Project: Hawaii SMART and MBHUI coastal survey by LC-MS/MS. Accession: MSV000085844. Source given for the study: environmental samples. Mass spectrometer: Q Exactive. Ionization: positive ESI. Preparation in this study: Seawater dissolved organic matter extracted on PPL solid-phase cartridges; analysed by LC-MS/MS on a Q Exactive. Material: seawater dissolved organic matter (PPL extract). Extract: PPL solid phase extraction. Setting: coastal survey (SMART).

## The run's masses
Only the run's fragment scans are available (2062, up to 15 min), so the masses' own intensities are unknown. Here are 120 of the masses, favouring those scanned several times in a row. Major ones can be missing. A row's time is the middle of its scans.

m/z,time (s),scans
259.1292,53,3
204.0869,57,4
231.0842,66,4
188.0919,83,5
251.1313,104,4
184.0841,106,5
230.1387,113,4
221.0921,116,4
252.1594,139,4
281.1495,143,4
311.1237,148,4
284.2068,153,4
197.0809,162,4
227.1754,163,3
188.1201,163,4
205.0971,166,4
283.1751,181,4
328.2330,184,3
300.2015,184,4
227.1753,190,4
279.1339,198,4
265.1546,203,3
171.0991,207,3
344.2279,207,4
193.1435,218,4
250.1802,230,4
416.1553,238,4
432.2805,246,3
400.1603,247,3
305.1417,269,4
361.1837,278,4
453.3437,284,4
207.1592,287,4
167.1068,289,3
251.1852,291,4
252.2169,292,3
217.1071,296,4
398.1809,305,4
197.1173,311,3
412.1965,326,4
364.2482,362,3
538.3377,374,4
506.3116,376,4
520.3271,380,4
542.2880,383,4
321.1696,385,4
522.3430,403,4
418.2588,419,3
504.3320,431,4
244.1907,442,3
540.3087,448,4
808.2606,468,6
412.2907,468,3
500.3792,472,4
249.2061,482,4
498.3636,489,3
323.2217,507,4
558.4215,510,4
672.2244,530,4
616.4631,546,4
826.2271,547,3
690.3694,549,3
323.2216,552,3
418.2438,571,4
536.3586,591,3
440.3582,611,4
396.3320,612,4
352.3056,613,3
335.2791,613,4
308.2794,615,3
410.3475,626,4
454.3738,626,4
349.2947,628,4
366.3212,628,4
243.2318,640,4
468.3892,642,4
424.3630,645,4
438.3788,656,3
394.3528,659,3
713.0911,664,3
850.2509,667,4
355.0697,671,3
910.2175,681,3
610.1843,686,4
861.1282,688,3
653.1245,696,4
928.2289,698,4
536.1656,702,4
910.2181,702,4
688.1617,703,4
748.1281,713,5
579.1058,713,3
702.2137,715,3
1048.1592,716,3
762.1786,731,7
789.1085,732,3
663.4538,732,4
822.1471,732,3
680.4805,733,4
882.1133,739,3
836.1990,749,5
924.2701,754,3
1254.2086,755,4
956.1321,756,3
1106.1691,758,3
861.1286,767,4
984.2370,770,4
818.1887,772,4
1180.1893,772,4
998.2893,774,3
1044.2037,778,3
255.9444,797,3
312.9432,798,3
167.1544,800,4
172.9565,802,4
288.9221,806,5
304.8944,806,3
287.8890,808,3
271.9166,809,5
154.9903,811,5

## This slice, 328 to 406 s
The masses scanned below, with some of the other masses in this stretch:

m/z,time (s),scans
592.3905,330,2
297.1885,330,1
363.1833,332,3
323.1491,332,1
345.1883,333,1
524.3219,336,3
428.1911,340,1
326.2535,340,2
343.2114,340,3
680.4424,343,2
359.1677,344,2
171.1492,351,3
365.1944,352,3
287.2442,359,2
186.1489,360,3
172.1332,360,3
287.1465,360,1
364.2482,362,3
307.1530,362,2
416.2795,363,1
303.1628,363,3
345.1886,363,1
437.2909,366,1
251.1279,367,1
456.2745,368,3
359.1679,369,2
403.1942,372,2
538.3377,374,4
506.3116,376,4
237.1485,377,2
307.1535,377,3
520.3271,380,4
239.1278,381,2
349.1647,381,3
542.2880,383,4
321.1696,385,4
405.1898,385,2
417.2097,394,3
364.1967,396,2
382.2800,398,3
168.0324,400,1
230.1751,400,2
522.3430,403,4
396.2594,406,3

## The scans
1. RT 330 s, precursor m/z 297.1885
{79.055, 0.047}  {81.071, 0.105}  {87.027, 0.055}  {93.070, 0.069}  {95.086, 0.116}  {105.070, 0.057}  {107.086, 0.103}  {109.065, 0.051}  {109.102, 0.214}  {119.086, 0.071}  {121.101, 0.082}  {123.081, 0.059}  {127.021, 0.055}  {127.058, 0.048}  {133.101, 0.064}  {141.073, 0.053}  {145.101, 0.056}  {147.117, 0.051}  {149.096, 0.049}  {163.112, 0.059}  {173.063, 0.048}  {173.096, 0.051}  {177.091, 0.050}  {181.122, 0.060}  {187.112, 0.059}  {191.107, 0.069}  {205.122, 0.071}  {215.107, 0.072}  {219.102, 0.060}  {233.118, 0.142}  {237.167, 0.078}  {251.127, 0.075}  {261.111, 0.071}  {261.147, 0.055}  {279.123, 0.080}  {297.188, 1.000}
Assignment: Losses from the precursor: C2H4O2 to 237.167. Low-mass fragments fit 163.112 C11H15O+, 149.096 C10H13O+, 147.117 C11H15+, 133.101 C10H13+, 123.081 C8H11O+, 121.101 C9H13+, 119.086 C9H11+, 109.102 C8H13+, 109.065 C7H9O+, 107.086 C8H11+, 105.070 C8H9+, 95.086 C7H11+, 93.070 C7H9+, 81.071 C6H9+, 79.055 C6H7+.

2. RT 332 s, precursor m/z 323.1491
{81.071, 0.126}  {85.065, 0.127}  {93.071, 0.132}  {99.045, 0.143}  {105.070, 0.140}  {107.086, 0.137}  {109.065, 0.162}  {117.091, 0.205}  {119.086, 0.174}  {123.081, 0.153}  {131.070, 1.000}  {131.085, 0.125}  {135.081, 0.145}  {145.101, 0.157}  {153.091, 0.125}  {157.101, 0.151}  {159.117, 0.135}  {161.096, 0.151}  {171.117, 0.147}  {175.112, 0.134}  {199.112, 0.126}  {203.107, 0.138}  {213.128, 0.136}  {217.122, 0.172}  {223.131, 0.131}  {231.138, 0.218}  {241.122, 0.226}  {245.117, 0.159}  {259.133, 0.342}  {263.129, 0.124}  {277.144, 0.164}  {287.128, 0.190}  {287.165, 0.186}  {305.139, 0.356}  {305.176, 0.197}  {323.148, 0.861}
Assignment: C17H23O6+; most likely C17H22O6 as [M+H]+. No structure assigned.
Fragment ions:
- 81.071 = C6H9+
- 85.065 = C5H9O+
- 93.071 = C7H9+
- 99.045 = C5H7O2+
- 105.070 = C8H9+
- 107.086 = C8H11+
- 109.065 = C7H9O+
- 117.091 = C6H13O2+
- 119.086 = C9H11+
- 123.081 = C8H11O+
- 131.070 = C6H11O3+
- 135.081 = C9H11O+
- 145.101 = C11H13+
- 153.091 = C9H13O2+
- 157.101 = C12H13+
- 159.117 = C12H15+
- 161.096 = C11H13O+
- 171.117 = C13H15+
- 175.112 = C12H15O+
- 199.112 = C14H15O+
- 203.107 = C13H15O2+
- 213.128 = C15H17O+
- 217.122 = C14H17O2+
- 231.138 = C15H19O2+ (loss of C2H4O4)
- 241.122 = C16H17O2+
- 263.129 = C15H19O4+ (loss of C2H4O2)
- 277.144 = C16H21O4+ (loss of CH2O2)
- 287.128 = C17H19O4+ (loss of 2 H2O)
- 305.139 = C17H21O5+ (loss of H2O)
- 323.148 = C17H23O6+ precursor

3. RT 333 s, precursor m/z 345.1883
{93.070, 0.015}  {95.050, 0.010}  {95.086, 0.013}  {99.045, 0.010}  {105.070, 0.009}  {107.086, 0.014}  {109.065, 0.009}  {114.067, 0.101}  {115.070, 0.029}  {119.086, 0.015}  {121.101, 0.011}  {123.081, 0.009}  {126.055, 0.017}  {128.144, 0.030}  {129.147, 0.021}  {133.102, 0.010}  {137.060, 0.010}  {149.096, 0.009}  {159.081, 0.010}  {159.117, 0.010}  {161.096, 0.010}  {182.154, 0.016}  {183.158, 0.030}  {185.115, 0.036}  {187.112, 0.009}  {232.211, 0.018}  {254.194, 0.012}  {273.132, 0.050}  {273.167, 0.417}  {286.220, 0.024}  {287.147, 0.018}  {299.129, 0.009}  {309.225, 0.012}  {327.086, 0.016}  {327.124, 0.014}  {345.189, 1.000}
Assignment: C15H30NaO7+; most likely C15H30O7 as [M+Na]+. No structure assigned. This scan alone may not settle the call.
Fragment ions:
- 185.115 = C8H18NaO3+
- 273.132 = C11H22NaO6+ (loss of C4H8O)
- 273.167 = C12H26NaO5+ (loss of C3H4O2)
- 287.147 = C12H24NaO6+ (loss of C3H6O)
- 345.189 = C15H30NaO7+ precursor
Structure candidates for C15H30O7 [M+Na]+, most likely first:
- CCCCOCCOCCOCCOCCOCCC(=O)O (0.09)
- CC(O)COC(C)COC(C)COC(C)COCCC(=O)O (0.09)
- CC(O)COC(C)COC(C)COC(C)COC(C)C(=O)O (in silico) (0.06)
- other (0.76)

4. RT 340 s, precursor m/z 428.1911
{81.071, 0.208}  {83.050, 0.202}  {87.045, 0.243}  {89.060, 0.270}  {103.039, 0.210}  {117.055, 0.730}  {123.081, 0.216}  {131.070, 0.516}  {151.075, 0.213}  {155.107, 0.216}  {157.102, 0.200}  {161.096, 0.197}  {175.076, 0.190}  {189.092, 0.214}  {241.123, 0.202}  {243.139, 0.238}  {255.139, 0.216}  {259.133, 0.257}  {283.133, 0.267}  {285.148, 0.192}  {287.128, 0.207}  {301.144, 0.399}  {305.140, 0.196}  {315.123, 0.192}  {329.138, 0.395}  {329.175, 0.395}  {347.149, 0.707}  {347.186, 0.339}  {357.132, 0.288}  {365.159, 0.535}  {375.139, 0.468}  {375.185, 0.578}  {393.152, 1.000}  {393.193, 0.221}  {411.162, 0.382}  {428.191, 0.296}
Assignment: C20H30NO9+; most likely C20H26O9 as [M+NH4]+. No structure assigned.
Fragment ions:
- 81.071 = C6H9+
- 83.050 = C5H7O+
- 87.045 = C4H7O2+
- 89.060 = C4H9O2+
- 103.039 = C4H7O3+
- 117.055 = C5H9O3+
- 123.081 = C8H11O+
- 131.070 = C6H11O3+
- 151.075 = C9H11O2+
- 155.107 = C9H15O2+
- 157.102 = C12H13+
- 161.096 = C11H13O+
- 175.076 = C11H11O2+
- 189.092 = C12H13O2+
- 243.139 = C16H19O2+
- 255.139 = C17H19O2+
- 283.133 = C18H19O3+
- 287.128 = C17H19O4+
- 301.144 = C18H21O4+
- 305.140 = C17H21O5+
- 315.123 = C18H19O5+
- 347.149 = C19H23O6+
- 428.191 = C20H30NO9+ precursor

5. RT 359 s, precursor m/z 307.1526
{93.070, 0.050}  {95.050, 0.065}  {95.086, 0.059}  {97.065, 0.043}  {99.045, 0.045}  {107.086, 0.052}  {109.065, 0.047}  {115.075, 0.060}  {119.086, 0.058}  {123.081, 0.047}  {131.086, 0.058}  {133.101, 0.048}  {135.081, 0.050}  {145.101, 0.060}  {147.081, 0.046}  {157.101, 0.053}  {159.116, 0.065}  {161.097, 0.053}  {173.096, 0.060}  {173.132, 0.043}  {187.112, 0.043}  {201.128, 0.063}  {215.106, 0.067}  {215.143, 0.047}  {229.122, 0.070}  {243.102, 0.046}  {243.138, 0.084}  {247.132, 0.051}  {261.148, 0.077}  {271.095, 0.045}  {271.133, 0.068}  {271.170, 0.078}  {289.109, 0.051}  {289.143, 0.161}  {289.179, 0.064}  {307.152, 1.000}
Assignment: Losses from the precursor: H2O to 289.143, CH2O2 to 261.148, C2H4O2 to 247.132. Low-mass fragments fit 145.101 C11H13+, 135.081 C9H11O+, 131.086 C10H11+, 123.081 C8H11O+, 119.086 C9H11+, 115.075 C6H11O2+, 109.065 C7H9O+, 107.086 C8H11+, 99.045 C5H7O2+, 97.065 C6H9O+, 95.086 C7H11+, 95.050 C6H7O+, 93.070 C7H9+.

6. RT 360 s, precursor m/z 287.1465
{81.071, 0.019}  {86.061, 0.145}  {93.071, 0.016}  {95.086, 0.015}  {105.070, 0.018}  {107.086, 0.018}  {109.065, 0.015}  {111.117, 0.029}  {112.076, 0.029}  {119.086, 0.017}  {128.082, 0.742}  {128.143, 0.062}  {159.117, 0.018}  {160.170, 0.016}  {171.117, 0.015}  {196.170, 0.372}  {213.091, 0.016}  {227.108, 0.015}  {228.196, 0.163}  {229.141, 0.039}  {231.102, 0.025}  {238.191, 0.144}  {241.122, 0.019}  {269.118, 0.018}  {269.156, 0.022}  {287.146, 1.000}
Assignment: Low-mass fragments fit 128.143 C8H18N+, 128.082 C5H10N3O+, 86.061 C4H8NO+.

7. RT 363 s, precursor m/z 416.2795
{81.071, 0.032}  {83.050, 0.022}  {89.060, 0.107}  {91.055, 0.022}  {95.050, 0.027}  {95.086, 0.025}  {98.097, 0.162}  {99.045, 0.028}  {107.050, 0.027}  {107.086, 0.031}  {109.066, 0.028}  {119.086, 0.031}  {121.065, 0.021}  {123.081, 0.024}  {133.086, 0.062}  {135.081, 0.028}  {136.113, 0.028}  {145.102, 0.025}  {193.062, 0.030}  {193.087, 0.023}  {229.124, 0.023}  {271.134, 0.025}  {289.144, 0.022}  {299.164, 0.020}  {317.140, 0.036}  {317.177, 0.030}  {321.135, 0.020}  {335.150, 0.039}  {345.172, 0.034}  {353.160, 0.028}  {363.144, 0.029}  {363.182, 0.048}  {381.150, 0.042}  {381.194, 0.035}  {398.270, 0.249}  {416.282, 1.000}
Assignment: C25H38NO4+; most likely C25H37NO4 as [M+H]+. No structure assigned.
Fragment ions:
- 81.071 = C6H9+
- 83.050 = C5H7O+
- 91.055 = C7H7+
- 95.050 = C6H7O+
- 95.086 = C7H11+
- 98.097 = C6H12N+
- 99.045 = C5H7O2+
- 107.050 = C7H7O+
- 107.086 = C8H11+
- 109.066 = C7H9O+
- 119.086 = C9H11+
- 121.065 = C8H9O+
- 123.081 = C8H11O+
- 135.081 = C9H11O+
- 136.113 = C9H14N+
- 145.102 = C11H13+
- 193.087 = C11H13O3+
- 229.124 = C15H17O2+
- 271.134 = C17H19O3+
- 289.144 = C17H21O4+
- 398.270 = C25H36NO3+ (loss of H2O)
- 416.282 = C25H38NO4+ precursor

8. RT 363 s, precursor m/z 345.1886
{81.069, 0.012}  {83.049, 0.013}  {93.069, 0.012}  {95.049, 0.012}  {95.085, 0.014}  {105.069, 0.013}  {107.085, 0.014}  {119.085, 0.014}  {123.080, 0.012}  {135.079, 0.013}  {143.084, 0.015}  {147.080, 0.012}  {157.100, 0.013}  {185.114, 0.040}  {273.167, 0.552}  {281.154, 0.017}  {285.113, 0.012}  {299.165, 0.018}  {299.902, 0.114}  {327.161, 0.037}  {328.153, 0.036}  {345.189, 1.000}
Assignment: Ion formula probably C15H30NaO7+. This ion alone may not settle the call.
Fragment ions:
- 273.167 = C12H26NaO5+ (loss of C3H4O2)
- 345.189 = C15H30NaO7+ precursor

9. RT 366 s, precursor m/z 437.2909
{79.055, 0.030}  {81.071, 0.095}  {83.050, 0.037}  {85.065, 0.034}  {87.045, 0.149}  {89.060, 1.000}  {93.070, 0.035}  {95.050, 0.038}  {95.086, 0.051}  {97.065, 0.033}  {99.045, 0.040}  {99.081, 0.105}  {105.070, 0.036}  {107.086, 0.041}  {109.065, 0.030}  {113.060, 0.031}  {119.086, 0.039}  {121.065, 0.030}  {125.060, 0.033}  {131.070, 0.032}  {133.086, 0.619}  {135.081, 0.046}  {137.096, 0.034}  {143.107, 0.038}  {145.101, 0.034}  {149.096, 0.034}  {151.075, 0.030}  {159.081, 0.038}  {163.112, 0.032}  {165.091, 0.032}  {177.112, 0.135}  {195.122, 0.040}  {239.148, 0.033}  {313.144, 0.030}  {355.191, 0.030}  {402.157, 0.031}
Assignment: Candidate ion formulas, none certain: C25H41O6+ 0.46. Low-mass fragments fit 133.086 C6H13O3+, 99.081 C6H11O+, 95.086 C7H11+, 89.060 C4H9O2+, 87.045 C4H7O2+, 81.071 C6H9+.

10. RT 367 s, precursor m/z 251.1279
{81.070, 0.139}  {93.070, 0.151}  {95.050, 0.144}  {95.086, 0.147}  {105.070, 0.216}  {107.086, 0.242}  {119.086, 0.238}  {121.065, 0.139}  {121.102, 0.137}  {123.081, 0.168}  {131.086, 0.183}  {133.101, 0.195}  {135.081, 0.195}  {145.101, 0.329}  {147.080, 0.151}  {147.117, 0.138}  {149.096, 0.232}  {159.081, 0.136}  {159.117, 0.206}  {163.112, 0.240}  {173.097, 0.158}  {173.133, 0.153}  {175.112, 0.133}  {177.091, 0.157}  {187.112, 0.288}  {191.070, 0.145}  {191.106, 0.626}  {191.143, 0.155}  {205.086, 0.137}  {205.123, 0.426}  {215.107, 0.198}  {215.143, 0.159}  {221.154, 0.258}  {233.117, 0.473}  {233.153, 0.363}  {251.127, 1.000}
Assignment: C14H19O4+; most likely C14H18O4 as [M+H]+. No structure assigned.
Fragment ions:
- 81.070 = C6H9+
- 93.070 = C7H9+
- 95.050 = C6H7O+
- 95.086 = C7H11+
- 105.070 = C8H9+
- 107.086 = C8H11+
- 119.086 = C9H11+
- 121.065 = C8H9O+
- 121.102 = C9H13+
- 123.081 = C8H11O+
- 131.086 = C10H11+
- 133.101 = C10H13+
- 135.081 = C9H11O+
- 145.101 = C11H13+
- 147.080 = C10H11O+
- 147.117 = C11H15+
- 149.096 = C10H13O+
- 159.081 = C11H11O+ (loss of C3H8O3)
- 159.117 = C12H15+ (loss of C2H4O4)
- 163.112 = C11H15O+ (loss of C3H4O3)
- 173.097 = C12H13O+ (loss of C2H6O3)
- 173.133 = C13H17+ (loss of CH2O4)
- 175.112 = C12H15O+ (loss of C2H4O3)
- 177.091 = C11H13O2+ (loss of C3H6O2)
- 187.112 = C13H15O+ (loss of CH2O2 + H2O)
- 191.070 = C11H11O3+ (loss of C3H8O)
- 205.086 = C12H13O3+ (loss of C2H6O)
- 205.123 = C13H17O2+ (loss of CH2O2)
- 215.107 = C14H15O2+ (loss of 2 H2O)
- 233.117 = C14H17O3+ (loss of H2O)
- 251.127 = C14H19O4+ precursor

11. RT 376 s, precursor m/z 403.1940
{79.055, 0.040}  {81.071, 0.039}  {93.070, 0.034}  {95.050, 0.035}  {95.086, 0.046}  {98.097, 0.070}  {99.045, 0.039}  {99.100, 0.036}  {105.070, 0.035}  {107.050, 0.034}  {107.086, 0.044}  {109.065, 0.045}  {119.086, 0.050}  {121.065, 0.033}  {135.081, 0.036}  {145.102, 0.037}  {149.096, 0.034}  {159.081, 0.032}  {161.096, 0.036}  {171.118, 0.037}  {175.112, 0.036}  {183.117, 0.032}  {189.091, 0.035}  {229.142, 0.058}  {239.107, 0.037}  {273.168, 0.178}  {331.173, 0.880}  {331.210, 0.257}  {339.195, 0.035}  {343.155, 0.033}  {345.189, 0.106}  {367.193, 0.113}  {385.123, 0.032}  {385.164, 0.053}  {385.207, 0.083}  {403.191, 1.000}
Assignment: Low-mass fragments fit 119.086 C9H11+, 109.065 C7H9O+, 107.086 C8H11+, 98.097 C6H12N+, 95.086 C7H11+.

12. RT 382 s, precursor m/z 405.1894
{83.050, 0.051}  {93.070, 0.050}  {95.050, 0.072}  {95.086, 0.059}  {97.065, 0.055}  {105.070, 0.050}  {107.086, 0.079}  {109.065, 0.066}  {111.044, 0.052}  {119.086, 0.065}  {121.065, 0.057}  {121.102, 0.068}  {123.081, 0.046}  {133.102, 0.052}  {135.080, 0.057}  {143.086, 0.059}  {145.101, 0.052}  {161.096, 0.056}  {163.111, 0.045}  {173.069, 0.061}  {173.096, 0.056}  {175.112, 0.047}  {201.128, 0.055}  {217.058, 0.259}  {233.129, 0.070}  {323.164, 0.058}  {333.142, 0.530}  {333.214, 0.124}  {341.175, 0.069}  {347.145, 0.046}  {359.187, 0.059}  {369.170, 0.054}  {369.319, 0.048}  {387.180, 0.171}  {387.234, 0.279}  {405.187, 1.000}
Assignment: Losses from the precursor: H2O to 387.180, 2 H2O to 369.170, CH2O2 + H2O to 341.175. Low-mass fragments fit 145.101 C11H13+, 143.086 C11H11+, 135.080 C9H11O+, 133.102 C10H13+, 123.081 C8H11O+, 121.102 C9H13+, 121.065 C8H9O+, 119.086 C9H11+, 111.044 C6H7O2+, 109.065 C7H9O+, 107.086 C8H11+, 105.070 C8H9+, 97.065 C6H9O+, 95.086 C7H11+, 95.050 C6H7O+, 93.070 C7H9+, 83.050 C5H7O+.

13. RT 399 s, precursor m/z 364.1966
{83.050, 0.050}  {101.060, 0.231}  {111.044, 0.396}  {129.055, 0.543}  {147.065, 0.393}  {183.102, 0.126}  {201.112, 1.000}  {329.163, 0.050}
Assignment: [M+NH4]+ of C16H26O8; best candidate, uncertain: 6-[4-(5-carboxypentanoyloxy)butoxy]-6-oxohexanoic acid, O=C(O)CCCCC(=O)OCCCCOC(=O)CCCCC(=O)O.
Fragment ions:
- 83.050 = C5H7O+
- 101.060 = C5H9O2+
- 111.044 = C6H7O2+
- 129.055 = C6H9O3+
- 147.065 = C6H11O4+
- 183.102 = C10H15O3+
- 201.112 = C10H17O4+
Structure candidates for C16H26O8 [M+NH4]+, most likely first:
- 6-[4-(5-carboxypentanoyloxy)butoxy]-6-oxohexanoic acid, O=C(O)CCCCC(=O)OCCCCOC(=O)CCCCC(=O)O (0.63)
- 6-[3-(5-carboxypentanoyloxy)butoxy]-6-oxohexanoic acid, CC(CCOC(=O)CCCCC(=O)O)OC(=O)CCCCC(=O)O (0.15)
- other (0.22)

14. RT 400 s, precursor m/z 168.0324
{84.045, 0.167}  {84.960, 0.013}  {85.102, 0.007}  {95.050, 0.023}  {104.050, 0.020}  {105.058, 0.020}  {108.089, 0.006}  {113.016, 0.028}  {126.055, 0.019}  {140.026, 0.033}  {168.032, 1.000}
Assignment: Low-mass fragments fit 104.050 C7H6N+, 95.050 C6H7O+.

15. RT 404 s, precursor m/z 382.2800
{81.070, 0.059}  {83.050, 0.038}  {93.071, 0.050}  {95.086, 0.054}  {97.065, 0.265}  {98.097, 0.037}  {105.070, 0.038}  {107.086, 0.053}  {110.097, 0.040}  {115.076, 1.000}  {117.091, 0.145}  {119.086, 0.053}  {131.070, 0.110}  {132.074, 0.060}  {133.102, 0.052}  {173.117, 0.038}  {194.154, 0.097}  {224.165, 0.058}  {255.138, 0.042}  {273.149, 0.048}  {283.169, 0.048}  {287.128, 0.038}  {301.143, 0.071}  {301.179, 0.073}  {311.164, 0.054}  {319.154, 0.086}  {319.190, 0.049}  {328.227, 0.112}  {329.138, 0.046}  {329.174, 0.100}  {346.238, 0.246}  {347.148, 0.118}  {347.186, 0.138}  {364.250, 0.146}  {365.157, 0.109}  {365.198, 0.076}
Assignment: C18H40NO7+; most likely C18H36O7 as [M+NH4]+. No structure assigned. This scan alone may not settle the call.
Fragment ions:
- 81.070 = C6H9+
- 93.071 = C7H9+
- 95.086 = C7H11+
- 97.065 = C6H9O+
- 107.086 = C8H11+
- 115.076 = C6H11O2+
- 117.091 = C6H13O2+
- 119.086 = C9H11+
- 131.070 = C6H11O3+
- 133.102 = C10H13+
- 194.154 = C12H20NO+

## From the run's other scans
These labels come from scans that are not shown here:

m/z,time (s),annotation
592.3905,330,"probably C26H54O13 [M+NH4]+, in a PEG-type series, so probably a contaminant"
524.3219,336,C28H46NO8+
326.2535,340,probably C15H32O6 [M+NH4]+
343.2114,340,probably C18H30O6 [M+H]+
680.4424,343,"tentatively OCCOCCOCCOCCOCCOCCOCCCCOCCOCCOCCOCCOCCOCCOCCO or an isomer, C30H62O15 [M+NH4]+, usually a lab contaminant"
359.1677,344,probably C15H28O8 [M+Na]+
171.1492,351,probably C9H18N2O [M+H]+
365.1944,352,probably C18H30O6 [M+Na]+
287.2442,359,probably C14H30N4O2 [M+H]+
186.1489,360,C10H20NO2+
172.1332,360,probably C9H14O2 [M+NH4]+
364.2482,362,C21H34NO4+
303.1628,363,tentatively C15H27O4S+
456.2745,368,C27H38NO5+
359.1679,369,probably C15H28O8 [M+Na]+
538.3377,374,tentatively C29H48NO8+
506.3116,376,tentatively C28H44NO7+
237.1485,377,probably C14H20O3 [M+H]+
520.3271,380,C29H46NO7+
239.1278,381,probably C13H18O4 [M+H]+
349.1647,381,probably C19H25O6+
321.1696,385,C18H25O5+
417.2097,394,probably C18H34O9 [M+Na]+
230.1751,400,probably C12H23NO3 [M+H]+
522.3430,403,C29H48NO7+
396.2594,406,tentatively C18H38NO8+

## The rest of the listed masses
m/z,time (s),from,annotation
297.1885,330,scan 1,no label
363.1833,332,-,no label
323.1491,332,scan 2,probably C17H22O6 [M+H]+
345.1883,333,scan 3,probably C15H30O7 [M+Na]+
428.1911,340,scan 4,probably C20H26O9 [M+NH4]+
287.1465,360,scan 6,no label
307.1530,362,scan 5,no label
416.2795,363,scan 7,probably C25H37NO4 [M+H]+
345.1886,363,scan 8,tentatively C15H30NaO7+
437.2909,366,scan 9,no label
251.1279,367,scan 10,probably C14H18O4 [M+H]+
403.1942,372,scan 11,no label
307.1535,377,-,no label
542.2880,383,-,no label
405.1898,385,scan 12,no label
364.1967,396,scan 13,"tentatively 6-[4-(5-carboxypentanoyloxy)butoxy]-6-oxohexanoic acid, C16H26O8 [M+NH4]+, usually a lab contaminant"
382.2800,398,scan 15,probably C18H36O7 [M+NH4]+
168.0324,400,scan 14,no label